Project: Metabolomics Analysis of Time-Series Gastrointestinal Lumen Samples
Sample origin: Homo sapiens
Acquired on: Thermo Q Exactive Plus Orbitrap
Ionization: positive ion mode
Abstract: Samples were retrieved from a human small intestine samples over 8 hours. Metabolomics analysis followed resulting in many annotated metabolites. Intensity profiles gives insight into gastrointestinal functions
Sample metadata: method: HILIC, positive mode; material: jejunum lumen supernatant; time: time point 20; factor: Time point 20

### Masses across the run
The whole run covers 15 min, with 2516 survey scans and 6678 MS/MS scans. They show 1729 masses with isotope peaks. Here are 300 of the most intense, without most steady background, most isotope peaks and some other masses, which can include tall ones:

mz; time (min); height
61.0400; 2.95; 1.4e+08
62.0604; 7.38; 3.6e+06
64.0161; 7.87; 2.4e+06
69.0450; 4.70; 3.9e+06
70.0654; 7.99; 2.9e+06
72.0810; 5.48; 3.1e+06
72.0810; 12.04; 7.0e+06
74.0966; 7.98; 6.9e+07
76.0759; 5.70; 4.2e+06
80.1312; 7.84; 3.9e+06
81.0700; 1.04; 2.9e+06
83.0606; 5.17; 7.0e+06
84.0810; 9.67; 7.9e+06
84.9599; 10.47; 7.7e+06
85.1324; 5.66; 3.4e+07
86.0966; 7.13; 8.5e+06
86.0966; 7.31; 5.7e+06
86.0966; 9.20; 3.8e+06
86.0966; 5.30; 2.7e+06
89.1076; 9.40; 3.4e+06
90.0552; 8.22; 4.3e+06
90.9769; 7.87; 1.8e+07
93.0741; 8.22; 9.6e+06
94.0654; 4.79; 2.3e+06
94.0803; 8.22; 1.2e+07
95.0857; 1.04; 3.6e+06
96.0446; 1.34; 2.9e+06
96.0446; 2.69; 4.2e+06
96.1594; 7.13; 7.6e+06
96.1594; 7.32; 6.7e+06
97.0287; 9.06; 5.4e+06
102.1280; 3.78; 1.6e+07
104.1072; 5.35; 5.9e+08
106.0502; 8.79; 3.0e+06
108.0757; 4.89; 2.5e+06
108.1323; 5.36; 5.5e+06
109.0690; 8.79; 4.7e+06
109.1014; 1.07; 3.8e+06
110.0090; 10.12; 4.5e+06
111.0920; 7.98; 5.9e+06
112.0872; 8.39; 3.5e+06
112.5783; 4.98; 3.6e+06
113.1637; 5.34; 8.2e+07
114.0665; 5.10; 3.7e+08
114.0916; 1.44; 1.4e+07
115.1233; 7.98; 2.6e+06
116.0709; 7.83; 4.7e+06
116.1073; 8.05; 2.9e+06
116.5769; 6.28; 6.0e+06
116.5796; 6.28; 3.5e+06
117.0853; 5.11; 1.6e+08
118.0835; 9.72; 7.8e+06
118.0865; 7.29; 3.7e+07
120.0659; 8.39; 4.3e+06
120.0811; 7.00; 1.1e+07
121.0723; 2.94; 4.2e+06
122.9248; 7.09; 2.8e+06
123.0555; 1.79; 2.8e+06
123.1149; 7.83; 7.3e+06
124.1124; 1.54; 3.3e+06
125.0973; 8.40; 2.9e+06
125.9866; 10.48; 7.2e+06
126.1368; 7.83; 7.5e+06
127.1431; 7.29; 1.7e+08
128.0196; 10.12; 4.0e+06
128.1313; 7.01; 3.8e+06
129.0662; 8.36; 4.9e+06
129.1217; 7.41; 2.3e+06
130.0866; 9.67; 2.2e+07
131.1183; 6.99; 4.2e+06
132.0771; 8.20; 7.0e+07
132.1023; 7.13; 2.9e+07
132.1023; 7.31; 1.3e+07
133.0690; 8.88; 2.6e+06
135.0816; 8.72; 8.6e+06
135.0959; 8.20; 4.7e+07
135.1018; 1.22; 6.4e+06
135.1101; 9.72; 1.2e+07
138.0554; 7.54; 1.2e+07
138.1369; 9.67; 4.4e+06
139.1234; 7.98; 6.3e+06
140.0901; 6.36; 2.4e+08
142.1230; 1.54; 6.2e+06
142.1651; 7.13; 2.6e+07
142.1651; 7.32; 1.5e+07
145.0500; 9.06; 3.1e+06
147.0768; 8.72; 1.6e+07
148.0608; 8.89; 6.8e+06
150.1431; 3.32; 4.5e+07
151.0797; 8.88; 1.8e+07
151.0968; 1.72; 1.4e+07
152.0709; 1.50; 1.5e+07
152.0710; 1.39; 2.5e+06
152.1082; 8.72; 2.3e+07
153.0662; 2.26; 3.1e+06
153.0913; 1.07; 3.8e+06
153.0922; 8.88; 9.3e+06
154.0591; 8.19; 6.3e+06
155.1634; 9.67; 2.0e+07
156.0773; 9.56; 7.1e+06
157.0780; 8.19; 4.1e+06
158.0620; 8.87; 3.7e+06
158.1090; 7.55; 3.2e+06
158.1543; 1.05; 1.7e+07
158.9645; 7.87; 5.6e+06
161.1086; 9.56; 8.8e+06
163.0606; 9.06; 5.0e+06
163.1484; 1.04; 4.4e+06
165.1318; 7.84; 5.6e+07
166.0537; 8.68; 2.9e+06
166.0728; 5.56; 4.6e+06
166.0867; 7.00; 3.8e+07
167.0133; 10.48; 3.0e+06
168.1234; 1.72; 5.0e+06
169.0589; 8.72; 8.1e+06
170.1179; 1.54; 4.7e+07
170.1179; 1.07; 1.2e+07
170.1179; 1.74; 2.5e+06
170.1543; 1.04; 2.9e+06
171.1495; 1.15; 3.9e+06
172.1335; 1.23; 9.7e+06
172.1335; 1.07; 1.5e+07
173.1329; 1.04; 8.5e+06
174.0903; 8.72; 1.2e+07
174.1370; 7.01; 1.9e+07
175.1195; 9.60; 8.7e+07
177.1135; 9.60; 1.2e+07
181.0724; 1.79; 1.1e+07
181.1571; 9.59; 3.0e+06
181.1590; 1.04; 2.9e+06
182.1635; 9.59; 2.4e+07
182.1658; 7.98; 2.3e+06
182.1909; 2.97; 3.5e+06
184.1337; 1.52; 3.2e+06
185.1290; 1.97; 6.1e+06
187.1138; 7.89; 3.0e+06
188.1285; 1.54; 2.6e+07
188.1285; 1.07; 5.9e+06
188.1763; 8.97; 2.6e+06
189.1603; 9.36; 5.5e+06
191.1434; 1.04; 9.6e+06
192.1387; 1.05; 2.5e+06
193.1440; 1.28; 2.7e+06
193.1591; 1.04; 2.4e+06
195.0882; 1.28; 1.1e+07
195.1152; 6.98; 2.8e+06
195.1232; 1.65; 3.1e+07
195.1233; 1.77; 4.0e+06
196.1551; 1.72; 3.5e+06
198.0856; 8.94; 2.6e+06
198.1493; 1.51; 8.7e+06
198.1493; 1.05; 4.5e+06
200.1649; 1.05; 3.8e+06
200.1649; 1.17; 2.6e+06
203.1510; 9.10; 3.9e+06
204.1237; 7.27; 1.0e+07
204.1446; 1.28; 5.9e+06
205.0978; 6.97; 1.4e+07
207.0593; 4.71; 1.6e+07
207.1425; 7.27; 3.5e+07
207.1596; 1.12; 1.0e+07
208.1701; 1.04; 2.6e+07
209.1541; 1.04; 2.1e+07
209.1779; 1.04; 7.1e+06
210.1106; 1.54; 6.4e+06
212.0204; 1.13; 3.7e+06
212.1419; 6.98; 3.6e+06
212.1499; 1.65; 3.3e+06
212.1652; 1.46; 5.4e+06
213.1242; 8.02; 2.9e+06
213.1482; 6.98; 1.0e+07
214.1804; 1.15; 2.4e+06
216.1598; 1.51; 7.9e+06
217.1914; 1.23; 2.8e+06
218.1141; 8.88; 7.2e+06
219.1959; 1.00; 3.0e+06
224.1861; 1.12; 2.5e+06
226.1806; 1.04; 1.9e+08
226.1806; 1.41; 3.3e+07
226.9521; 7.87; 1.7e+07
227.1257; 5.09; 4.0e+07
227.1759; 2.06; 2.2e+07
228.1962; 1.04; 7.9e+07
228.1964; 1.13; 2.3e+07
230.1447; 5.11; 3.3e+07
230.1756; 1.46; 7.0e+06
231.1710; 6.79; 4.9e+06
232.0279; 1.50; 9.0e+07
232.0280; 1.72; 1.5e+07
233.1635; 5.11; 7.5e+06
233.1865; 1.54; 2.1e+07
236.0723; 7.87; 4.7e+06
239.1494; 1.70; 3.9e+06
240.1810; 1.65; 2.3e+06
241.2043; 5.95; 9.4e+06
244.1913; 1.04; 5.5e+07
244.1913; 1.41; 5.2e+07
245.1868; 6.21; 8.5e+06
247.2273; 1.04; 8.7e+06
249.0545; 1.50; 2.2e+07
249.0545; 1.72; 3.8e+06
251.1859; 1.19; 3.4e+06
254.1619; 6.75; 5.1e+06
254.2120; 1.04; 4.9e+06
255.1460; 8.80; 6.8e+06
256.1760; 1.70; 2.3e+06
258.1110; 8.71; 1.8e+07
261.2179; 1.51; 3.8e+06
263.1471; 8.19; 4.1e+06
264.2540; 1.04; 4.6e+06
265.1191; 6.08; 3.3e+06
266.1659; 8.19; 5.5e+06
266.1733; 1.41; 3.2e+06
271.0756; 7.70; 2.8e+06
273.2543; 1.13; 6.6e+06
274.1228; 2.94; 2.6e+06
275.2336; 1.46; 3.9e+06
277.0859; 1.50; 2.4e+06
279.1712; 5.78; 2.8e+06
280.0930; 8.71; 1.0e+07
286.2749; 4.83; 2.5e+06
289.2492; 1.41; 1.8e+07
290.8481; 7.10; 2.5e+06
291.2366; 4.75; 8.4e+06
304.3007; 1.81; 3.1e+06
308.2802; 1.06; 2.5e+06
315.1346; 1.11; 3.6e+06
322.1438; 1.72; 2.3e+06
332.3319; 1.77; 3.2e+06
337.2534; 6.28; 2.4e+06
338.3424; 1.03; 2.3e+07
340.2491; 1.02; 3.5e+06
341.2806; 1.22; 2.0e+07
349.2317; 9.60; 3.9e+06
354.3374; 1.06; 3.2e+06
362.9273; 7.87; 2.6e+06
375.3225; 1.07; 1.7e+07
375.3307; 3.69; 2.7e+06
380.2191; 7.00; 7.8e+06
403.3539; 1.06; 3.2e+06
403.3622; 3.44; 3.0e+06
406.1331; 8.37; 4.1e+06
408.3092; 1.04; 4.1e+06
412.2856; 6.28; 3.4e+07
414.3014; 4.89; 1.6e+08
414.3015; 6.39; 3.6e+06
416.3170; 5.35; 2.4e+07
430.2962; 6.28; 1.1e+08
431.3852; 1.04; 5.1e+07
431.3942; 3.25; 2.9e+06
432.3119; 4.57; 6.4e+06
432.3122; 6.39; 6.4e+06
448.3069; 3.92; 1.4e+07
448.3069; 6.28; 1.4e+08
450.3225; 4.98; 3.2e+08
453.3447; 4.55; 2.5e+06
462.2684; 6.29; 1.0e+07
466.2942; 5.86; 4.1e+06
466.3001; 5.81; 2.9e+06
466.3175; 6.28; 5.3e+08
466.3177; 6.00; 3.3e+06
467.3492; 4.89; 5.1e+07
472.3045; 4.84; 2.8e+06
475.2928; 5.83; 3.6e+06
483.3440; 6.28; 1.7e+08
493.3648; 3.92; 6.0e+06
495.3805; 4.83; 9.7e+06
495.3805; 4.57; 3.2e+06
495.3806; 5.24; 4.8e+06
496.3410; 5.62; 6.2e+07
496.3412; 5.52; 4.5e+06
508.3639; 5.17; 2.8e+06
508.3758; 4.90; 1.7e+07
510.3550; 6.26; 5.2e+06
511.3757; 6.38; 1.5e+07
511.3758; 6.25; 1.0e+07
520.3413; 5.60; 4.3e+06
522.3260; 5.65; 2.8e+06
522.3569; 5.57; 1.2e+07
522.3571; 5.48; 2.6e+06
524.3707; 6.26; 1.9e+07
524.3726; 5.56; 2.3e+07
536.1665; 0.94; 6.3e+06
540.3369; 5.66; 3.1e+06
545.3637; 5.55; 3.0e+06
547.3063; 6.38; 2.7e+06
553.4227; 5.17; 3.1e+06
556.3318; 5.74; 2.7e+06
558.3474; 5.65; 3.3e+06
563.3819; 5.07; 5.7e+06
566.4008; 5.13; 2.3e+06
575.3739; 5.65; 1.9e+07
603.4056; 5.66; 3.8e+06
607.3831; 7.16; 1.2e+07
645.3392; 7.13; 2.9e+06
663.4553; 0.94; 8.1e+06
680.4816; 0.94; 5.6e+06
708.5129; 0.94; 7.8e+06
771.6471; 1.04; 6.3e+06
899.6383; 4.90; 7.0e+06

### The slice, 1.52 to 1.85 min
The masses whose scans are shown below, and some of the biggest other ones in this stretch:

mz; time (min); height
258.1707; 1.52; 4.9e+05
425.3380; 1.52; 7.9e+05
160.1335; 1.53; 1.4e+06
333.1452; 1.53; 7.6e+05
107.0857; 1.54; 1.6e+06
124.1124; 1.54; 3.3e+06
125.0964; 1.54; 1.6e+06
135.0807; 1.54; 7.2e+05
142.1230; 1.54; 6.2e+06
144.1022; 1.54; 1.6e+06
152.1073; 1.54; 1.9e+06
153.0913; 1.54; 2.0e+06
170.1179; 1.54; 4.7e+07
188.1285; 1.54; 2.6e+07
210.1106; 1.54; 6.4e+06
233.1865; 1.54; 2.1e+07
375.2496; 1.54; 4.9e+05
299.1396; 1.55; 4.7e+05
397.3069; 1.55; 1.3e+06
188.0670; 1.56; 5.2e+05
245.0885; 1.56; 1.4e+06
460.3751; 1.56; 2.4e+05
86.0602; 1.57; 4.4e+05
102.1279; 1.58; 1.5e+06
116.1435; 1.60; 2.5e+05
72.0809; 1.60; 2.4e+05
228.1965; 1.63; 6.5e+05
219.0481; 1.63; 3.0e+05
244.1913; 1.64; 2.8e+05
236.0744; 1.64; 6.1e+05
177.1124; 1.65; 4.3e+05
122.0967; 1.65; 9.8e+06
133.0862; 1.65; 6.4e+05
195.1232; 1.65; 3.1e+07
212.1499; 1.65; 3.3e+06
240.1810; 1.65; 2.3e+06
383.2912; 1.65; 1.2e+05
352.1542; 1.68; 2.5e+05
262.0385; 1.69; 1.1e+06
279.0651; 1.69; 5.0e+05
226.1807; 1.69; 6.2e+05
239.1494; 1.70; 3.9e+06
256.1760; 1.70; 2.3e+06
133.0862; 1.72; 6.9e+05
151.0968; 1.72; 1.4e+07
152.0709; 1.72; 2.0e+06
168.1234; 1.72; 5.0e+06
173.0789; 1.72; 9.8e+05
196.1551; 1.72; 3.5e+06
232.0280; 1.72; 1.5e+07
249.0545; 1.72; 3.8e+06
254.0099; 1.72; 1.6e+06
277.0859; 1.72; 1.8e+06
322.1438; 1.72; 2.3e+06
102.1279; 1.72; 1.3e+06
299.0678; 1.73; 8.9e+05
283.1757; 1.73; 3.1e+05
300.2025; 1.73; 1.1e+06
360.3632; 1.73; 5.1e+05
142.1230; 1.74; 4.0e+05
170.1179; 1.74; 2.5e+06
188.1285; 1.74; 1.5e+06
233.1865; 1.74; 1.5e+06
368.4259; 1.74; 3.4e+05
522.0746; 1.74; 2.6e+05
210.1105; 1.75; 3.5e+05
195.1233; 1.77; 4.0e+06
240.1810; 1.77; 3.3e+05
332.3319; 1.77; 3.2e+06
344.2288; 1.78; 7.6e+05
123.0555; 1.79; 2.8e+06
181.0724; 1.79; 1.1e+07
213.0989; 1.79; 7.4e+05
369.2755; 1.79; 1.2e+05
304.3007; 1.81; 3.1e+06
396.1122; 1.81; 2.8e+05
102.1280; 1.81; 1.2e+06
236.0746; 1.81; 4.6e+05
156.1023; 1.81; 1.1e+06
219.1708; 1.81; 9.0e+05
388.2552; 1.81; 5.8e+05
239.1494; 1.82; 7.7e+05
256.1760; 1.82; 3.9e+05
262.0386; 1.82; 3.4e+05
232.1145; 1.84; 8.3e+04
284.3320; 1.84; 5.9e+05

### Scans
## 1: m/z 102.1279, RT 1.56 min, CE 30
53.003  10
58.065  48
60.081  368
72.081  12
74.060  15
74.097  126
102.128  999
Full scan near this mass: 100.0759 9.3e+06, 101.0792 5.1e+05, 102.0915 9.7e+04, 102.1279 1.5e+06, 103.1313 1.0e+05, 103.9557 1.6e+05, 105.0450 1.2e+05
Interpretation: Ion formula C6H16N+; adduct and structure open. (p = 1.00). Class: Organonitrogen compounds.
Peak assignments: m/z 58.065 C3H8N+ loss of C3H8 | m/z 60.081 C3H10N+ loss of C3H6 | m/z 74.097 C4H12N+ loss of C2H4 | m/z 102.128 C6H16N+ (precursor)

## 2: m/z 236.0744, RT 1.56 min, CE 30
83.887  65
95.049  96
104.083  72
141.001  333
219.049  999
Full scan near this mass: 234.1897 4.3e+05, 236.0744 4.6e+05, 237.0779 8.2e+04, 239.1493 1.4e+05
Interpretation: C12H10O2S, seen as [M+NH4]+; assigned to Diphenylsulfone, O=S(=O)(c1ccccc1)c1ccccc1. (p = 0.95). Class: Benzene and substituted derivatives.
Peak assignments: m/z 95.049 C6H7O+ | m/z 141.001 C6H5O2S+ (piece *S(=O)(=O)c1ccccc1) | m/z 219.049 C12H11O2S+ loss of NH3
Structure candidates for C12H10O2S [M+NH4]+, most likely first: 95% Diphenylsulfone, O=S(=O)(c1ccccc1)c1ccccc1 | 5% none of these

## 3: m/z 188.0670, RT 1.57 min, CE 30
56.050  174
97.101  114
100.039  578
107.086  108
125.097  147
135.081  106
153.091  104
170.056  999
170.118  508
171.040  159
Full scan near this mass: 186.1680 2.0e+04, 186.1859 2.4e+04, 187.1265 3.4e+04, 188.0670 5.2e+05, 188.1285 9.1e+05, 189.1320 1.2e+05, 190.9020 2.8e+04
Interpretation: Ion formula probably C6H10N3O4+. The call may need more than this one scan. (p = 0.81) The spectrum may be mixed.
Peak assignments: m/z 56.050 C3H6N+ | m/z 100.039 C4H6NO2+ loss of C2H4N2O2 | m/z 170.056 C6H8N3O3+ loss of H2O | m/z 171.040 C6H7N2O4+ loss of NH3

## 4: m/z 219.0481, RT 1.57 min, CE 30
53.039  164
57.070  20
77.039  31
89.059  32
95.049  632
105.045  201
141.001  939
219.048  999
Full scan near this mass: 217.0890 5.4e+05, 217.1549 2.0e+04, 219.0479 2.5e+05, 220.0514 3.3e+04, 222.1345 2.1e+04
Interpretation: Ion formula C12H11O2S+; adduct and structure open. (p = 1.00). Class: Benzene and substituted derivatives.
Peak assignments: m/z 53.039 C4H5+ | m/z 95.049 C6H7O+ | m/z 141.001 C6H5O2S+ loss of C6H6 | m/z 219.048 C12H11O2S+ (precursor)

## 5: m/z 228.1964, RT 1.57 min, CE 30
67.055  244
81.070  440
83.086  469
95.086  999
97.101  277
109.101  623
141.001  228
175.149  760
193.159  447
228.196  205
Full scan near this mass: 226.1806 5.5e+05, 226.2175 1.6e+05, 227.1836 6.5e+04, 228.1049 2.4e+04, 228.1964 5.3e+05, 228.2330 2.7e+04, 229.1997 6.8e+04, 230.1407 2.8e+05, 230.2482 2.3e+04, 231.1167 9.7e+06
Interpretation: Ion formula C13H26NO2+; adduct and structure open. (p = 1.00). Class: Fatty Acyls.
Peak assignments: m/z 67.055 C5H7+ | m/z 81.070 C6H9+ | m/z 83.086 C6H11+ | m/z 95.086 C7H11+ | m/z 97.101 C7H13+ | m/z 109.101 C8H13+ | m/z 175.149 C13H19+ loss of 2 H2O + NH3 | m/z 193.159 C13H21O+ loss of H2O + NH3 | m/z 228.196 C13H26NO2+ (precursor)

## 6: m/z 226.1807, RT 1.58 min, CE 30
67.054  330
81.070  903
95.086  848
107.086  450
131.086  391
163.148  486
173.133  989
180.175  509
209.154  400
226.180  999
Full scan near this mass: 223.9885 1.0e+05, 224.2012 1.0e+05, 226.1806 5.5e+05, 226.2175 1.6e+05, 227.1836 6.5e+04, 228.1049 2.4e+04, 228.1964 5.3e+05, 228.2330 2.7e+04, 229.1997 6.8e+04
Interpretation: Ion formula C13H24NO2+; adduct and structure open. (p = 1.00).
Peak assignments: m/z 67.054 C5H7+ | m/z 81.070 C6H9+ | m/z 95.086 C7H11+ | m/z 107.086 C8H11+ | m/z 131.086 C10H11+ | m/z 163.148 C12H19+ loss of CH5NO2 | m/z 173.133 C13H17+ loss of 2 H2O + NH3 | m/z 180.175 C12H22N+ loss of CH2O2 | m/z 209.154 C13H21O2+ loss of NH3 | m/z 226.180 C13H24NO2+ (precursor)

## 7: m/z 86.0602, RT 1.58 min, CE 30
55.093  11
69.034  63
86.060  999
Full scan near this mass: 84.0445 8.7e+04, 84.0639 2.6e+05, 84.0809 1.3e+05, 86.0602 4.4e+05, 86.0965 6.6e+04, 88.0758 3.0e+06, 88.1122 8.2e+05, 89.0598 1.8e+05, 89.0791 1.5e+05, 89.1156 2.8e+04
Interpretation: Ion formula C4H8NO+; adduct and structure open. A better scan would help confirm this. (p = 0.98).
Peak assignments: m/z 69.034 C4H5O+ loss of NH3 | m/z 86.060 C4H8NO+ (precursor)

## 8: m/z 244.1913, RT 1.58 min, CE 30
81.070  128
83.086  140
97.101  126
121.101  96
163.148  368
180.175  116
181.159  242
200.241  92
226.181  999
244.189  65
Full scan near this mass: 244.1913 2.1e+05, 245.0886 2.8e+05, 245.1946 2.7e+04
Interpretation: C13H26NO3+; most likely C13H25NO3 as [M+H]+. No structure assigned. (p = 0.96). Class: Fatty Acyls.
Peak assignments: m/z 81.070 C6H9+ | m/z 83.086 C6H11+ | m/z 97.101 C7H13+ | m/z 121.101 C9H13+ | m/z 163.148 C12H19+ | m/z 180.175 C12H22N+ loss of CH2O2 + H2O | m/z 181.159 C12H21O+ loss of CH5NO2 | m/z 226.181 C13H24NO2+ loss of H2O | m/z 244.189 C13H26NO3+ (precursor)
Structure candidates for C13H25NO3 [M+H]+, most likely first: 16% 12-formamidododecanoic acid, O=CNCCCCCCCCCCCC(=O)O | 9% N-Undecanoylglycine, CCCCCCCCCCC(=O)NCC(=O)O | 3% 13-amino-13-oxotridecanoic acid, NC(=O)CCCCCCCCCCCC(=O)O (in silico) | 72% none of these

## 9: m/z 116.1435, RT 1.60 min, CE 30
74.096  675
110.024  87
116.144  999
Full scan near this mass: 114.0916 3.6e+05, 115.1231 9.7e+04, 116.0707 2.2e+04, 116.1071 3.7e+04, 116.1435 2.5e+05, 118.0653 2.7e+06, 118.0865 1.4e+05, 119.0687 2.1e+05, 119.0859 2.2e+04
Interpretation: C7H18N+; most likely C7H17N as [M+H]+. No structure assigned. (p = 0.83). Class: Organonitrogen compounds. A better scan would help confirm this.
Peak assignments: m/z 74.096 C4H12N+ loss of C3H6 | m/z 116.144 C7H18N+ (precursor)
Structure candidates for C7H17N [M+H]+, most likely first: 22% CCCN(CC)CC | 9% 3,4-dimethylpentan-2-amine, CC(C)C(C)C(C)N | 4% N-methyl-N-propan-2-ylpropan-2-amine, CC(C)N(C)C(C)C | 4% N-methyl-N-propan-2-ylpropan-1-amine, CCCN(C)C(C)C | 3% N-methyl-N-propylpropan-1-amine, CCCN(C)CCC | 58% none of these

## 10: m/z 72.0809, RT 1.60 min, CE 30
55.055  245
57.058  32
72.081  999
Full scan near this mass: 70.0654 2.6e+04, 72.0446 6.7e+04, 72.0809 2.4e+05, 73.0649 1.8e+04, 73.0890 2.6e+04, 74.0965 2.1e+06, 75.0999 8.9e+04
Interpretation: Ion formula C4H10N+; adduct and structure open. (p = 1.00).
Peak assignments: m/z 55.055 C4H7+ loss of NH3 | m/z 72.081 C4H10N+ (precursor)

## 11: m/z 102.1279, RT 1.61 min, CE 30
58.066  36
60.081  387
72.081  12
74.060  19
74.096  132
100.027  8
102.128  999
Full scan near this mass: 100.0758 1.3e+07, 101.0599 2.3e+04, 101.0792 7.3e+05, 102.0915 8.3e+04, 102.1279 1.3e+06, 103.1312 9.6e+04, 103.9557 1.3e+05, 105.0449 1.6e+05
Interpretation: Ion formula C6H16N+; adduct and structure open. (p = 1.00). Class: Organonitrogen compounds.
Peak assignments: m/z 58.066 C3H8N+ loss of C3H8 | m/z 60.081 C3H10N+ loss of C3H6 | m/z 74.096 C4H12N+ loss of C2H4 | m/z 102.128 C6H16N+ (precursor)

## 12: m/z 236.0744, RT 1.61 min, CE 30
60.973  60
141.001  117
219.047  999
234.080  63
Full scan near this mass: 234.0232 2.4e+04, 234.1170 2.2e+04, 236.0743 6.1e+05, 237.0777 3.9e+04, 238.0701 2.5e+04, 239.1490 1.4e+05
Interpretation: Ion formula C12H14NO2S+; adduct and structure open. (p = 0.92).
Peak assignments: m/z 141.001 C6H5O2S+ loss of C6H9N | m/z 219.047 C12H11O2S+ loss of NH3

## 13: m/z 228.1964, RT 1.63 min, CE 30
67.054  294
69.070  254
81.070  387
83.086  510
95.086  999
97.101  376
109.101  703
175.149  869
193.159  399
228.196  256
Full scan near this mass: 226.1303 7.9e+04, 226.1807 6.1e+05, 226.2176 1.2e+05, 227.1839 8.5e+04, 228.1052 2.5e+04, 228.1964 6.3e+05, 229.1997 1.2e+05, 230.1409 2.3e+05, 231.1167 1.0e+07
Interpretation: Ion formula C13H26NO2+; adduct and structure open. (p = 1.00). Class: Fatty Acyls.
Peak assignments: m/z 67.054 C5H7+ | m/z 69.070 C5H9+ | m/z 81.070 C6H9+ | m/z 83.086 C6H11+ | m/z 95.086 C7H11+ | m/z 97.101 C7H13+ | m/z 109.101 C8H13+ | m/z 175.149 C13H19+ loss of 2 H2O + NH3 | m/z 193.159 C13H21O+ loss of H2O + NH3 | m/z 228.196 C13H26NO2+ (precursor)

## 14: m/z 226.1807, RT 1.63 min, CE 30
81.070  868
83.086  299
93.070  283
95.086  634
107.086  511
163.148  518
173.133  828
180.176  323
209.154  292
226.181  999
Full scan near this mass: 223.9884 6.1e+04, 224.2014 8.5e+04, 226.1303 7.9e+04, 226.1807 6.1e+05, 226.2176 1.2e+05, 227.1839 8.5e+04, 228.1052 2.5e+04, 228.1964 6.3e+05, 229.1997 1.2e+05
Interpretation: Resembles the [M+H-H2O]+ spectrum of Brassylic acid (O=C(O)CCCCCCCCCCCC(=O)O, m/z 227.1642); the precursor differs by +HN -O. Ion formula C13H24NO2+. Suggests O replaced by NH (such as acid to amide). The scaffold is a hypothesis.
Peak assignments: m/z 81.070 C6H9+ | m/z 83.086 C6H11+ | m/z 93.070 C7H9+ | m/z 95.086 C7H11+ | m/z 107.086 C8H11+ | m/z 163.148 C12H19+ loss of CH5NO2 | m/z 173.133 C13H17+ loss of 2 H2O + NH3 | m/z 180.176 C12H22N+ loss of CH2O2 | m/z 209.154 C13H21O2+ loss of NH3 | m/z 226.181 C13H24NO2+ (precursor)

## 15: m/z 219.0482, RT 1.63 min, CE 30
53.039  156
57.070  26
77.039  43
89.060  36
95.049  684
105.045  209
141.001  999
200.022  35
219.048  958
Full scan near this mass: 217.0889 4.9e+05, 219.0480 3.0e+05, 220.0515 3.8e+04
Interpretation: C12H11O2S+; most likely C12H10O2S as [M+H]+. No structure assigned. (p = 1.00). Class: Benzene and substituted derivatives.
Peak assignments: m/z 53.039 C4H5+ | m/z 77.039 C6H5+ | m/z 95.049 C6H7O+ | m/z 141.001 C6H5O2S+ loss of C6H6 | m/z 219.048 C12H11O2S+ (precursor)
Structure candidates for C12H10O2S [M+H]+, most likely first: 45% Diphenylsulfone, O=S(=O)(c1ccccc1)c1ccccc1 | 55% none of these

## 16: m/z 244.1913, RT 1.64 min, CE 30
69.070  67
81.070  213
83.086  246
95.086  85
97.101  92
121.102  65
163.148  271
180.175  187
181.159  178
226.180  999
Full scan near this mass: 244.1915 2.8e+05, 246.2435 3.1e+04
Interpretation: C13H26NO3+; most likely C13H25NO3 as [M+H]+. No structure assigned. (p = 0.95). Class: Fatty Acyls.
Peak assignments: m/z 69.070 C5H9+ | m/z 81.070 C6H9+ | m/z 83.086 C6H11+ | m/z 95.086 C7H11+ | m/z 97.101 C7H13+ | m/z 121.102 C9H13+ | m/z 163.148 C12H19+ | m/z 180.175 C12H22N+ loss of CH2O2 + H2O | m/z 181.159 C12H21O+ loss of CH5NO2 | m/z 226.180 C13H24NO2+ loss of H2O
Structure candidates for C13H25NO3 [M+H]+, most likely first: 16% 12-formamidododecanoic acid, O=CNCCCCCCCCCCCC(=O)O | 9% N-Undecanoylglycine, CCCCCCCCCCC(=O)NCC(=O)O | 3% 13-amino-13-oxotridecanoic acid, NC(=O)CCCCCCCCCCCC(=O)O (in silico) | 72% none of these

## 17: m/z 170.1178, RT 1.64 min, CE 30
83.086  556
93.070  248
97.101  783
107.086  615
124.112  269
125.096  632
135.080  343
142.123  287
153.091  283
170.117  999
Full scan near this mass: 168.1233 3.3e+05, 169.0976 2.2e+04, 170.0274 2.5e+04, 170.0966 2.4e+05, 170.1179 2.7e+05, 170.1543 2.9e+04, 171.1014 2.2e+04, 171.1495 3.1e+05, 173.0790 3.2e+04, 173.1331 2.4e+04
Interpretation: Ion formula C9H16NO2+; adduct and structure open. (p = 1.00).
Peak assignments: m/z 83.086 C6H11+ loss of C3H5NO2 | m/z 93.070 C7H9+ loss of C2H7NO2 | m/z 97.101 C7H13+ loss of C2H3NO2 | m/z 107.086 C8H11+ loss of CH5NO2 | m/z 124.112 C8H14N+ loss of CH2O2 | m/z 125.096 C8H13O+ loss of CH3NO | m/z 135.080 C9H11O+ loss of H2O + NH3 | m/z 142.123 C8H16NO+ loss of CO | m/z 153.091 C9H13O2+ loss of NH3 | m/z 170.117 C9H16NO2+ (precursor)
Structure candidates for C9H17NO3 [M+H-H2O]+, most likely first: 10% 9-amino-9-oxononanoic acid, NC(=O)CCCCCCCC(=O)O | 90% none of these

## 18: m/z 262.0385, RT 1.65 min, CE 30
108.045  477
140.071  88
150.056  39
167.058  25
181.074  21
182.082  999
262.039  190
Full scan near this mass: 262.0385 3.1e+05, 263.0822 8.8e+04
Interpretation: C9H12NO6S+; most likely C9H11NO6S as [M+H]+. No structure assigned. (p = 1.00). Class: Organic sulfuric acids and derivatives.
Peak assignments: m/z 108.045 C6H6NO+ | m/z 140.071 C7H10NO2+ | m/z 182.082 C9H12NO3+ loss of SO3 | m/z 262.039 C9H12NO6S+ (precursor)
Structure candidates for C9H11NO6S [M+H]+, most likely first: 44% (4-acetamido-2-methoxyphenyl) hydrogen sulfate, COc1cc(NC(C)=O)ccc1OS(=O)(=O)O | 8% COc1ccc(NC(C)=O)cc1OS(=O)(=O)O (in silico) | 48% none of these

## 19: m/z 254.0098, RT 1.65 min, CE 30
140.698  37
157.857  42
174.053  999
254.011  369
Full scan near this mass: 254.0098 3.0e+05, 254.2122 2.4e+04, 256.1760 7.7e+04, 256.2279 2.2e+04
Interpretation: Likely Paracetamol sulfate, CC(=O)Nc1ccc(OS(=O)(=O)O)cc1 (C8H9NO5S, [M+Na]+). (p = 0.80). Class: Organic sulfuric acids and derivatives. This ion alone may not settle the call.
Peak assignments: m/z 174.053 C8H9NNaO2+ loss of SO3 | m/z 254.011 C8H9NNaO5S+ (precursor)

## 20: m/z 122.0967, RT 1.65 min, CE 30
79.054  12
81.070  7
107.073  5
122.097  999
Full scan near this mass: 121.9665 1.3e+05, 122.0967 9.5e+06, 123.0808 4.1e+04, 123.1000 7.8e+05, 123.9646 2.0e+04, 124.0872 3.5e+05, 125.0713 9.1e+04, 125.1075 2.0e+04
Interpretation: Ion formula C8H12N+; adduct and structure open. (p = 1.00).
Peak assignments: m/z 79.054 C6H7+ loss of C2H5N | m/z 81.070 C6H9+ loss of C2H3N | m/z 107.073 C7H9N+• | m/z 122.097 C8H12N+ (precursor)

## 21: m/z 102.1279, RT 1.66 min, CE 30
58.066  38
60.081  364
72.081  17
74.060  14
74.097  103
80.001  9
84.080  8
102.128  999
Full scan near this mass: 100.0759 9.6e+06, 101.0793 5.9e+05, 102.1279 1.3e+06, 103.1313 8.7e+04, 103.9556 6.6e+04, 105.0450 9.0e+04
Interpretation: Ion formula C6H16N+; adduct and structure open. (p = 1.00). Class: Organonitrogen compounds.
Peak assignments: m/z 58.066 C3H8N+ loss of C3H8 | m/z 60.081 C3H10N+ loss of C3H6 | m/z 72.081 C4H10N+ loss of C2H6 | m/z 74.097 C4H12N+ loss of C2H4 | m/z 102.128 C6H16N+ (precursor)

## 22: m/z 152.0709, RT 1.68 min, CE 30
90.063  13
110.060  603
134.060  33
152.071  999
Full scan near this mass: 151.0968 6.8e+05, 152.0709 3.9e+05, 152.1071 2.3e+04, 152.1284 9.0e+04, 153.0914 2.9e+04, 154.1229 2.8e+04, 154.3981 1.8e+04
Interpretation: Ion formula C8H10NO2+; adduct and structure open. Possibly formed in the source. (p = 1.00).
Peak assignments: m/z 110.060 C6H8NO+ loss of C2H2O | m/z 134.060 C8H8NO+ loss of H2O | m/z 152.071 C8H10NO2+ (precursor)

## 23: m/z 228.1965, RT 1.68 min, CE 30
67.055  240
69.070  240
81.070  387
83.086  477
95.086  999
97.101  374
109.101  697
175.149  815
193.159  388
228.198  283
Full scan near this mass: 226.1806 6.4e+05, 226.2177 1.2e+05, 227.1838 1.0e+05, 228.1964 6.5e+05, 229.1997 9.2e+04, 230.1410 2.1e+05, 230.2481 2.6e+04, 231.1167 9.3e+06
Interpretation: Ion formula C13H26NO2+; adduct and structure open. (p = 1.00). Class: Fatty Acyls.
Peak assignments: m/z 67.055 C5H7+ | m/z 69.070 C5H9+ | m/z 81.070 C6H9+ | m/z 83.086 C6H11+ | m/z 95.086 C7H11+ | m/z 97.101 C7H13+ | m/z 109.101 C8H13+ | m/z 175.149 C13H19+ loss of 2 H2O + NH3 | m/z 193.159 C13H21O+ loss of H2O + NH3 | m/z 228.198 C13H26NO2+ (precursor)

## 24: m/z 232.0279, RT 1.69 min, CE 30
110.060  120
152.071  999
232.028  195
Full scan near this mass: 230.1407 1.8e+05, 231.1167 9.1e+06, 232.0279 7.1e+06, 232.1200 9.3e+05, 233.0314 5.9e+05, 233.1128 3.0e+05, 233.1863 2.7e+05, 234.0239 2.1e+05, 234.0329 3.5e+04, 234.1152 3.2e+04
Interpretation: Elutes with scan 19, and together they fit one molecule, C8H9NO5S, as [M+Na]+ there and [M+H]+ here. C8H9NO5S, seen as [M+H]+; assigned to Paracetamol sulfate, CC(=O)Nc1ccc(OS(=O)(=O)O)cc1. (p = 0.91). Class: Organic sulfuric acids and derivatives.
Peak assignments: m/z 110.060 C6H8NO+ | m/z 152.071 C8H10NO2+ (piece *Oc1ccc(NC(C)=O)cc1) | m/z 232.028 C8H10NO5S+ (precursor)
Structure candidates for C8H9NO5S [M+H]+, most likely first: 91% Paracetamol sulfate, CC(=O)Nc1ccc(OS(=O)(=O)O)cc1 | 9% none of these

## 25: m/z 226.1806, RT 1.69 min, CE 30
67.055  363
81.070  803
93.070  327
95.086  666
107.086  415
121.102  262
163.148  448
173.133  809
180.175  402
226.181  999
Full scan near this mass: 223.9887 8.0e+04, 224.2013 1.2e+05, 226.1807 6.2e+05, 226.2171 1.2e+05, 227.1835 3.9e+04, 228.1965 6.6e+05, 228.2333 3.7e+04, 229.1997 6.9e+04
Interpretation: Ion formula C13H24NO2+; adduct and structure open. (p = 0.99).
Peak assignments: m/z 67.055 C5H7+ | m/z 81.070 C6H9+ | m/z 93.070 C7H9+ | m/z 95.086 C7H11+ | m/z 107.086 C8H11+ | m/z 121.102 C9H13+ | m/z 163.148 C12H19+ loss of CH5NO2 | m/z 173.133 C13H17+ loss of 2 H2O + NH3 | m/z 180.175 C12H22N+ loss of CH2O2 | m/z 226.181 C13H24NO2+ (precursor)

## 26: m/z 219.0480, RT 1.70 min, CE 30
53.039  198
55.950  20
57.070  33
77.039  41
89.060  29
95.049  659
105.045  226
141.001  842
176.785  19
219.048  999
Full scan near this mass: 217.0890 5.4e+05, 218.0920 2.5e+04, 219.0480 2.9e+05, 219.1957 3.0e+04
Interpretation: C12H11O2S+; most likely C12H10O2S as [M+H]+. No structure assigned. (p = 1.00). Class: Benzene and substituted derivatives.
Peak assignments: m/z 53.039 C4H5+ | m/z 77.039 C6H5+ | m/z 95.049 C6H7O+ | m/z 141.001 C6H5O2S+ loss of C6H6 | m/z 219.048 C12H11O2S+ (precursor)
Structure candidates for C12H10O2S [M+H]+, most likely first: 45% Diphenylsulfone, O=S(=O)(c1ccccc1)c1ccccc1 | 55% none of these

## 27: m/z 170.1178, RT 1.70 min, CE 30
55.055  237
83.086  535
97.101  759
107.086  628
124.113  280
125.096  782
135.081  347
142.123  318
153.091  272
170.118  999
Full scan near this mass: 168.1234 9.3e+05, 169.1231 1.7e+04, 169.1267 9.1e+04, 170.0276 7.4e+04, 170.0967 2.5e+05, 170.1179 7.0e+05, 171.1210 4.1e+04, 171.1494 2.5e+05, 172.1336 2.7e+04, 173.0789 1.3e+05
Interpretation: Ion formula C9H16NO2+; adduct and structure open. (p = 1.00).
Peak assignments: m/z 55.055 C4H7+ | m/z 83.086 C6H11+ loss of C3H5NO2 | m/z 97.101 C7H13+ loss of C2H3NO2 | m/z 107.086 C8H11+ loss of CH5NO2 | m/z 124.113 C8H14N+ loss of CH2O2 | m/z 125.096 C8H13O+ loss of CH3NO | m/z 135.081 C9H11O+ loss of H2O + NH3 | m/z 142.123 C8H16NO+ loss of CO | m/z 153.091 C9H13O2+ loss of NH3 | m/z 170.118 C9H16NO2+ (precursor)

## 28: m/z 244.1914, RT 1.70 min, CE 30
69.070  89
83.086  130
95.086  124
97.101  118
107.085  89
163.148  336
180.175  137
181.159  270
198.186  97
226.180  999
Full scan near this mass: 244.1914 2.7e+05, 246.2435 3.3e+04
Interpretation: C13H26NO3+; most likely C13H25NO3 as [M+H]+. No structure assigned. (p = 0.95). Class: Fatty Acyls.
Peak assignments: m/z 69.070 C5H9+ | m/z 83.086 C6H11+ | m/z 95.086 C7H11+ | m/z 97.101 C7H13+ | m/z 107.085 C8H11+ | m/z 163.148 C12H19+ | m/z 180.175 C12H22N+ loss of CH2O2 + H2O | m/z 181.159 C12H21O+ loss of CH5NO2 | m/z 198.186 C12H24NO+ loss of CH2O2 | m/z 226.180 C13H24NO2+ loss of H2O
Structure candidates for C13H25NO3 [M+H]+, most likely first: 21% 13-amino-13-oxotridecanoic acid, NC(=O)CCCCCCCCCCCC(=O)O (in silico) | 79% none of these

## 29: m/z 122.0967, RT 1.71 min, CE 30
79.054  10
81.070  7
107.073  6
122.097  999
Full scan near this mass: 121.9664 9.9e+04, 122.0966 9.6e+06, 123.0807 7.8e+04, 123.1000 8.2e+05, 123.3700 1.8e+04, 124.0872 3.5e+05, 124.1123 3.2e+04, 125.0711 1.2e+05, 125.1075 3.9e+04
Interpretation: Ion formula C8H12N+; adduct and structure open. (p = 1.00).
Peak assignments: m/z 79.054 C6H7+ loss of C2H5N | m/z 81.070 C6H9+ loss of C2H3N | m/z 107.073 C7H9N+• | m/z 122.097 C8H12N+ (precursor)

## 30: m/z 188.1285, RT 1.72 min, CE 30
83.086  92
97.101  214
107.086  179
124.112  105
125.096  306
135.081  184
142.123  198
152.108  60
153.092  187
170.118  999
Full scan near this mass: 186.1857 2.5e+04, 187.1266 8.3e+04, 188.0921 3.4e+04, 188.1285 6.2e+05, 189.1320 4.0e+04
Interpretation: [M+H]+ of C9H17NO3; best candidate, uncertain: 9-amino-9-oxononanoic acid, NC(=O)CCCCCCCC(=O)O. (p = 0.53). Class: Fatty Acyls.
Peak assignments: m/z 83.086 C6H11+ | m/z 97.101 C7H13+ loss of C2H5NO3 | m/z 107.086 C8H11+ | m/z 124.112 C8H14N+ loss of CH2O2 + H2O | m/z 125.096 C8H13O+ loss of CH5NO2 | m/z 135.081 C9H11O+ loss of 2 H2O + NH3 | m/z 142.123 C8H16NO+ loss of CH2O2 | m/z 152.108 C9H14NO+ loss of 2 H2O | m/z 153.092 C9H13O2+ loss of H2O + NH3 | m/z 170.118 C9H16NO2+ loss of H2O
Structure candidates for C9H17NO3 [M+H]+, most likely first: 53% 9-amino-9-oxononanoic acid, NC(=O)CCCCCCCC(=O)O | 7% 8-amino-7-oxononanoic acid, CC(N)C(=O)CCCCCC(=O)O | 5% 8-amino-2-methyl-8-oxooctanoic acid, CC(CCCCCC(N)=O)C(=O)O | 35% none of these

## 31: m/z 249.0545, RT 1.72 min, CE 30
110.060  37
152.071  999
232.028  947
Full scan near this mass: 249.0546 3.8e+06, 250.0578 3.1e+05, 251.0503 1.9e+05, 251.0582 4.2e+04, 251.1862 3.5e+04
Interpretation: Elutes with scan 19, and together they fit one molecule, C8H9NO5S, as [M+Na]+ there and [M+NH4]+ here. C8H9NO5S, seen as [M+NH4]+; assigned to Paracetamol sulfate, CC(=O)Nc1ccc(OS(=O)(=O)O)cc1. (p = 0.96). Class: Organic sulfuric acids and derivatives.
Peak assignments: m/z 152.071 C8H10NO2+ (piece *Oc1ccc(NC(C)=O)cc1) | m/z 232.028 C8H10NO5S+ loss of NH3
Structure candidates for C8H9NO5S [M+NH4]+, most likely first: 96% Paracetamol sulfate, CC(=O)Nc1ccc(OS(=O)(=O)O)cc1 | 4% none of these

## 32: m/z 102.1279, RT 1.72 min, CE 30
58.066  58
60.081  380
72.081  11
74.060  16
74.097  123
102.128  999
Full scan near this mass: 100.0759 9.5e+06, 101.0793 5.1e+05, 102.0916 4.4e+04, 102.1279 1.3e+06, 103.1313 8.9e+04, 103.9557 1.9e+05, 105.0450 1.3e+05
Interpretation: Ion formula C6H16N+; adduct and structure open. (p = 1.00). Class: Organonitrogen compounds.
Peak assignments: m/z 58.066 C3H8N+ loss of C3H8 | m/z 60.081 C3H10N+ loss of C3H6 | m/z 74.097 C4H12N+ loss of C2H4 | m/z 102.128 C6H16N+ (precursor)

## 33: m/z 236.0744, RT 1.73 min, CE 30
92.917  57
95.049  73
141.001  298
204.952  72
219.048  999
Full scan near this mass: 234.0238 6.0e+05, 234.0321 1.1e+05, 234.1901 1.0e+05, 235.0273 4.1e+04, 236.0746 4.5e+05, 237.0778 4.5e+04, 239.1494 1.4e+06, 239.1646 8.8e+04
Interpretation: C12H10O2S, seen as [M+NH4]+; assigned to Diphenylsulfone, O=S(=O)(c1ccccc1)c1ccccc1. (p = 0.95). Class: Benzene and substituted derivatives.
Peak assignments: m/z 95.049 C6H7O+ | m/z 141.001 C6H5O2S+ (piece *S(=O)(=O)c1ccccc1) | m/z 219.048 C12H11O2S+ loss of NH3
Structure candidates for C12H10O2S [M+NH4]+, most likely first: 95% Diphenylsulfone, O=S(=O)(c1ccccc1)c1ccccc1 | 5% none of these

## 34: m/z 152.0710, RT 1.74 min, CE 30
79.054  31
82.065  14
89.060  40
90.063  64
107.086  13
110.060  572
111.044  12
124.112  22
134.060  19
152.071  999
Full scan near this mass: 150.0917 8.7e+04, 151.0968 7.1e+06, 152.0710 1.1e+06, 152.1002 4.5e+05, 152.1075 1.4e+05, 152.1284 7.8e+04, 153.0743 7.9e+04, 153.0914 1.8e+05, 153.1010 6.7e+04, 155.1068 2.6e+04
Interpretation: Ion formula C8H10NO2+; adduct and structure open. Possibly formed in the source. (p = 1.00).
Peak assignments: m/z 79.054 C6H7+ loss of C2H3NO2 | m/z 110.060 C6H8NO+ loss of C2H2O | m/z 152.071 C8H10NO2+ (precursor)

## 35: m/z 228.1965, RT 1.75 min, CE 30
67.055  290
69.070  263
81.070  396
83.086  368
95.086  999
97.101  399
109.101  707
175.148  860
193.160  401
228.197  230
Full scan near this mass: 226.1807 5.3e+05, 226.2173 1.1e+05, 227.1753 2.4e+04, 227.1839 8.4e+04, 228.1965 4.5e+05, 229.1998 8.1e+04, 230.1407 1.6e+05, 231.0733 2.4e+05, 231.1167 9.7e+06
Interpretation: Ion formula C13H26NO2+; adduct and structure open. (p = 1.00). Class: Fatty Acyls.
Peak assignments: m/z 67.055 C5H7+ | m/z 69.070 C5H9+ | m/z 81.070 C6H9+ | m/z 83.086 C6H11+ | m/z 95.086 C7H11+ | m/z 97.101 C7H13+ | m/z 109.101 C8H13+ | m/z 175.148 C13H19+ loss of 2 H2O + NH3 | m/z 193.160 C13H21O+ loss of H2O + NH3 | m/z 228.197 C13H26NO2+ (precursor)

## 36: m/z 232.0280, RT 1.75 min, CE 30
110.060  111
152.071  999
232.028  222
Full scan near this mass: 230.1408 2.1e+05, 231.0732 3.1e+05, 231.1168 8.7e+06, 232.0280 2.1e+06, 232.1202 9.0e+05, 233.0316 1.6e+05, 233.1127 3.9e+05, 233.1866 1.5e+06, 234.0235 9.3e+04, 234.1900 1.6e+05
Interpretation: Comes out with scan 19, and the two masses fit one molecule, C8H9NO5S, as [M+Na]+ there and [M+H]+ here. That would make the ion C8H10NO5S+.
Peak assignments: m/z 110.060 C6H8NO+ | m/z 152.071 C8H10NO2+ loss of SO3 | m/z 232.028 C8H10NO5S+ (precursor)

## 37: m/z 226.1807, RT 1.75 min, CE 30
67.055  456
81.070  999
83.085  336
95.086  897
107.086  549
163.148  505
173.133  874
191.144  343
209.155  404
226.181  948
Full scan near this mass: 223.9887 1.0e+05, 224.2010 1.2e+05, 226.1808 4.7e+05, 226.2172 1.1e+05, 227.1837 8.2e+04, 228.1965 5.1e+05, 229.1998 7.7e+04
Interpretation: Ion formula C13H24NO2+; adduct and structure open. (p = 1.00).
Peak assignments: m/z 67.055 C5H7+ | m/z 81.070 C6H9+ | m/z 83.085 C6H11+ | m/z 95.086 C7H11+ | m/z 107.086 C8H11+ | m/z 163.148 C12H19+ loss of CH5NO2 | m/z 173.133 C13H17+ loss of 2 H2O + NH3 | m/z 191.144 C13H19O+ loss of H2O + NH3 | m/z 226.181 C13H24NO2+ (precursor)

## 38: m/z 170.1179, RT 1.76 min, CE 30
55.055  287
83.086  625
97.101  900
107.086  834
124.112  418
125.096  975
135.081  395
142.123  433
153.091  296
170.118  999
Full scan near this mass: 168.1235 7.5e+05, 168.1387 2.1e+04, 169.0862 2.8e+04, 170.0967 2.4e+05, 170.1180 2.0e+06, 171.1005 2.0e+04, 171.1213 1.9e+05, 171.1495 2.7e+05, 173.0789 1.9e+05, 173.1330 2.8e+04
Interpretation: Appears at about the same time as scan 30, and together they fit one molecule, C9H17NO3, as [M+H]+ there and [M+H-H2O]+ here. So this ion is probably C9H16NO2+.
Peak assignments: m/z 55.055 C4H7+ | m/z 83.086 C6H11+ loss of C3H5NO2 | m/z 97.101 C7H13+ loss of C2H3NO2 | m/z 107.086 C8H11+ loss of CH5NO2 | m/z 124.112 C8H14N+ loss of CH2O2 | m/z 125.096 C8H13O+ loss of CH3NO | m/z 135.081 C9H11O+ loss of H2O + NH3 | m/z 142.123 C8H16NO+ loss of CO | m/z 153.091 C9H13O2+ loss of NH3 | m/z 170.118 C9H16NO2+ (precursor)

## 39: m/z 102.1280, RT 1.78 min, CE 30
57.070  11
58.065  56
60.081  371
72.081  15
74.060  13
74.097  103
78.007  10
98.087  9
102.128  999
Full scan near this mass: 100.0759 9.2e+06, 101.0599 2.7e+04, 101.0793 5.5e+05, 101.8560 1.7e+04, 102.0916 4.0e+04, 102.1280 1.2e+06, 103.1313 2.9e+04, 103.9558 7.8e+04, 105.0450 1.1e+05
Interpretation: Ion formula C6H16N+; adduct and structure open. (p = 1.00). Class: Organonitrogen compounds.
Peak assignments: m/z 58.065 C3H8N+ loss of C3H8 | m/z 60.081 C3H10N+ loss of C3H6 | m/z 74.097 C4H12N+ loss of C2H4 | m/z 102.128 C6H16N+ (precursor)

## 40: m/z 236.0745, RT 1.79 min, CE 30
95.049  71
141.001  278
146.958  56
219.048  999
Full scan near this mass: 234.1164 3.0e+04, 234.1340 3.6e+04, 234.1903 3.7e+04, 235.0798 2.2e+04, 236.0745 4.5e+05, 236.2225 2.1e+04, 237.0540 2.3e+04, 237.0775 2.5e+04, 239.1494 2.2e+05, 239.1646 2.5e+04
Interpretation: C12H10O2S, seen as [M+NH4]+; assigned to Diphenylsulfone, O=S(=O)(c1ccccc1)c1ccccc1. (p = 0.95). Class: Benzene and substituted derivatives.
Peak assignments: m/z 95.049 C6H7O+ | m/z 141.001 C6H5O2S+ (piece *S(=O)(=O)c1ccccc1) | m/z 219.048 C12H11O2S+ loss of NH3
Structure candidates for C12H10O2S [M+NH4]+, most likely first: 95% Diphenylsulfone, O=S(=O)(c1ccccc1)c1ccccc1 | 5% none of these

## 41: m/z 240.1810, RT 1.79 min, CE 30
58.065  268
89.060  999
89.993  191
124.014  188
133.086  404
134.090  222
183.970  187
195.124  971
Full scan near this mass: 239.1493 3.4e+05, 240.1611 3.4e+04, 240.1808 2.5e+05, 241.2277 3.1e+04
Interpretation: Ion formula C10H26NO5+; adduct and structure open. (p = 0.97). Class: Organooxygen compounds.
Peak assignments: m/z 89.060 C4H9O2+ | m/z 195.124 C8H19O5+ loss of C2H7N

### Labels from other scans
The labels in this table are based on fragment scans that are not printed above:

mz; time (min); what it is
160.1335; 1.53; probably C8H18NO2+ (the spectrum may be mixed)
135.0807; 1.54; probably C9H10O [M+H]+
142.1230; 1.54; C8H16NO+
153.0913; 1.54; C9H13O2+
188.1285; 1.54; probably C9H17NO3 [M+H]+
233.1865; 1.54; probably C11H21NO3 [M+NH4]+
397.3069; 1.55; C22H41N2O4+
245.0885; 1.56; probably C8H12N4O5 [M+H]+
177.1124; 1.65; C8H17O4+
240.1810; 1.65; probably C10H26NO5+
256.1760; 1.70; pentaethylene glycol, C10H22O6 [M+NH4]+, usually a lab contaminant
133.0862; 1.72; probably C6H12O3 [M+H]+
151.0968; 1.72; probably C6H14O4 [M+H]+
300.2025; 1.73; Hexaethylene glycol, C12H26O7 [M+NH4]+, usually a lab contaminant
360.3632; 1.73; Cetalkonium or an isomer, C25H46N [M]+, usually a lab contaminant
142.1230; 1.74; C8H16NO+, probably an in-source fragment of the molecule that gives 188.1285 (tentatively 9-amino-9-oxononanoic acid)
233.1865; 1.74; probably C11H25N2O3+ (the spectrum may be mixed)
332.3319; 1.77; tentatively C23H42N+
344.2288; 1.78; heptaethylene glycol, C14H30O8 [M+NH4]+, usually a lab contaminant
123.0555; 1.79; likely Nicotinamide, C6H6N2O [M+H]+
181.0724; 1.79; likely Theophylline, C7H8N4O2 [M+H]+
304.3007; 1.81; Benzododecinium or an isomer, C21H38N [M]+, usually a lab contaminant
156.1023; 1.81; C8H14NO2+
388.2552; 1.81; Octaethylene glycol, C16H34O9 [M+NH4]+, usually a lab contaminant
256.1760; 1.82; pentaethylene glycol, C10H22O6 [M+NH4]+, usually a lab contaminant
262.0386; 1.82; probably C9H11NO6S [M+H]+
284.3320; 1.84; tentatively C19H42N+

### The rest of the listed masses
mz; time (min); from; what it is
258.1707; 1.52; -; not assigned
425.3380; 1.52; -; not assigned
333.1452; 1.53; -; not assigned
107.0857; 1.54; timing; probably [M+H-2H2O]+ of the molecule that gives 160.1335 (C8H14O2)
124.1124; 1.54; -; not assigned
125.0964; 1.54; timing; probably [M+H-H2O]+ of the molecule that gives 160.1335 (C8H14O2)
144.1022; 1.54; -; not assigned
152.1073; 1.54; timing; probably [M+H-2H2O]+ of the molecule that gives 188.1285 (C9H17NO3)
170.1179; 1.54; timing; probably [M+H-H2O]+ of the molecule that gives 188.1285 (C9H17NO3)
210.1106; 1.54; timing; probably [M+Na]+ of the molecule that gives 188.1285 (C9H17NO3)
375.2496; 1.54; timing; probably [2M+H]+ of the molecule that gives 188.1285 (C9H17NO3)
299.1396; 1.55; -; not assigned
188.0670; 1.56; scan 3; tentatively C6H10N3O4+ (the spectrum may be mixed)
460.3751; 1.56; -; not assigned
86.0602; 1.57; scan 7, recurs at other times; probably C4H8NO+ (perhaps background, or a peak's tail)
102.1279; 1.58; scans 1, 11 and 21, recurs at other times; C6H16N+ (perhaps background, or a peak's tail)
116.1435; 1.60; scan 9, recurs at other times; probably C7H17N [M+H]+ (perhaps background, or a peak's tail)
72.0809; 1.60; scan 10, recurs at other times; C4H10N+ (perhaps background, or a peak's tail)
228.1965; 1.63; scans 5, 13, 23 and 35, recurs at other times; C13H26NO2+ (perhaps background, or a peak's tail)
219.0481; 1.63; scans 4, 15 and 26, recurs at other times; probably C12H10O2S [M+H]+ (perhaps background, or a peak's tail)
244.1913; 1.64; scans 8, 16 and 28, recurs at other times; probably C13H25NO3 [M+H]+ (perhaps background, or a peak's tail)
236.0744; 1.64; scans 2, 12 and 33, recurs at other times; Diphenylsulfone, C12H10O2S [M+NH4]+, usually a lab contaminant (perhaps background, or a peak's tail)
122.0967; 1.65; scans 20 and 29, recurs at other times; C8H12N+ (perhaps background, or a peak's tail)
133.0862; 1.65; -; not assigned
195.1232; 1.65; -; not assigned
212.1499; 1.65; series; probably an ethoxylated polymer, in a series 44.026 Da apart in neutral mass
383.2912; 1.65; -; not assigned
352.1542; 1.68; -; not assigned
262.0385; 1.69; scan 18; probably C9H11NO6S [M+H]+
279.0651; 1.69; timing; probably [M+NH4]+ of the molecule that gives 262.0385 (C9H11NO6S)
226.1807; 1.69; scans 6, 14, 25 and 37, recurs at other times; C13H24NO2+ (perhaps background, or a peak's tail)
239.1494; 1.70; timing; probably [M+H]+ of the molecule that gives 256.1760 (pentaethylene glycol), usually a lab contaminant
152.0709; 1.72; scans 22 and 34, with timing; C8H10NO2+, probably an in-source fragment of the molecule that gives 232.0280 (Paracetamol sulfate)
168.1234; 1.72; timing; probably [M+NH4]+ of the molecule that gives 151.0968 (C6H14O4)
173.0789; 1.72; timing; probably [M+Na]+ of the molecule that gives 151.0968 (C6H14O4)
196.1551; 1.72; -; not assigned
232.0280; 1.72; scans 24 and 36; Paracetamol sulfate, C8H9NO5S [M+H]+
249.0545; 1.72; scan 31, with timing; probably [M+NH4]+ of the molecule that gives 232.0280 (Paracetamol sulfate)
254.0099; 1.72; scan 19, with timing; probably [M+Na]+ of the molecule that gives 232.0280 (Paracetamol sulfate)
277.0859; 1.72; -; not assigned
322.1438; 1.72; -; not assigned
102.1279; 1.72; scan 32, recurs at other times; C6H16N+ (perhaps background, or a peak's tail)
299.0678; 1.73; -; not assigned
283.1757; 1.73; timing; probably [M+H]+ of the molecule that gives 300.2025 (Hexaethylene glycol), usually a lab contaminant
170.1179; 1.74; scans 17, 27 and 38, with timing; probably [M+H-H2O]+ of the molecule that gives 188.1285 (tentatively 9-amino-9-oxononanoic acid)
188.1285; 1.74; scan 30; tentatively 9-amino-9-oxononanoic acid, C9H17NO3 [M+H]+
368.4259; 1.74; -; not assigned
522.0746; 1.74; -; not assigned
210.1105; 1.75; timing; probably [M+Na]+ of the molecule that gives 188.1285 (tentatively 9-amino-9-oxononanoic acid)
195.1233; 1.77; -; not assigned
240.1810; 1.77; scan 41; C10H26NO5+
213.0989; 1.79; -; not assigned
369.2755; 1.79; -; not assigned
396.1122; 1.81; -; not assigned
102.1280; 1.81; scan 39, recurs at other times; C6H16N+ (perhaps background, or a peak's tail)
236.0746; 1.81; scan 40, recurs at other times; Diphenylsulfone, C12H10O2S [M+NH4]+, usually a lab contaminant (perhaps background, or a peak's tail)
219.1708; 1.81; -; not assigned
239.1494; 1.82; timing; probably [M+H]+ of the molecule that gives 256.1760 (pentaethylene glycol), usually a lab contaminant
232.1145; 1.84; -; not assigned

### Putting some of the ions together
- At 1.53 min, 3 masses probably come from one molecule, C8H14O2: 160.1335 [M+NH4]+, 125.0964 [M+H-H2O]+ and 107.0857 [M+H-2H2O]+.
- At 1.54 min, 5 masses probably come from one molecule, C9H17NO3: 188.1285 [M+H]+, 210.1106 [M+Na]+, 170.1179 [M+H-H2O]+, 152.1073 [M+H-2H2O]+ and 375.2496 [2M+H]+.
- At 1.69 min, 2 masses probably come from one molecule, C9H11NO6S: 262.0385 [M+H]+ and 279.0651 [M+NH4]+.
- At 1.70 min, 2 masses probably come from one molecule, pentaethylene glycol (C10H22O6), usually a lab contaminant: 256.1760 [M+NH4]+ and 239.1494 [M+H]+.
- At 1.72 min, 4 masses probably come from one molecule, Paracetamol sulfate (C8H9NO5S): 232.0280 [M+H]+, 254.0099 [M+Na]+, 249.0545 [M+NH4]+ and 152.0709 fragment.
- At 1.72 min, 3 masses probably come from one molecule, C6H14O4: 151.0968 [M+H]+, 173.0789 [M+Na]+ and 168.1234 [M+NH4]+.
- At 1.73 min, 2 masses probably come from one molecule, Hexaethylene glycol (C12H26O7), usually a lab contaminant: 300.2025 [M+NH4]+ and 283.1757 [M+H]+.
- At 1.74 min, 4 masses probably come from one molecule, tentatively 9-amino-9-oxononanoic acid (C9H17NO3): 188.1285 [M+H]+, 210.1105 [M+Na]+, 170.1179 [M+H-H2O]+ and 142.1230 fragment.
- At 1.82 min, 2 masses probably come from one molecule, pentaethylene glycol (C10H22O6), usually a lab contaminant: 256.1760 [M+NH4]+ and 239.1494 [M+H]+.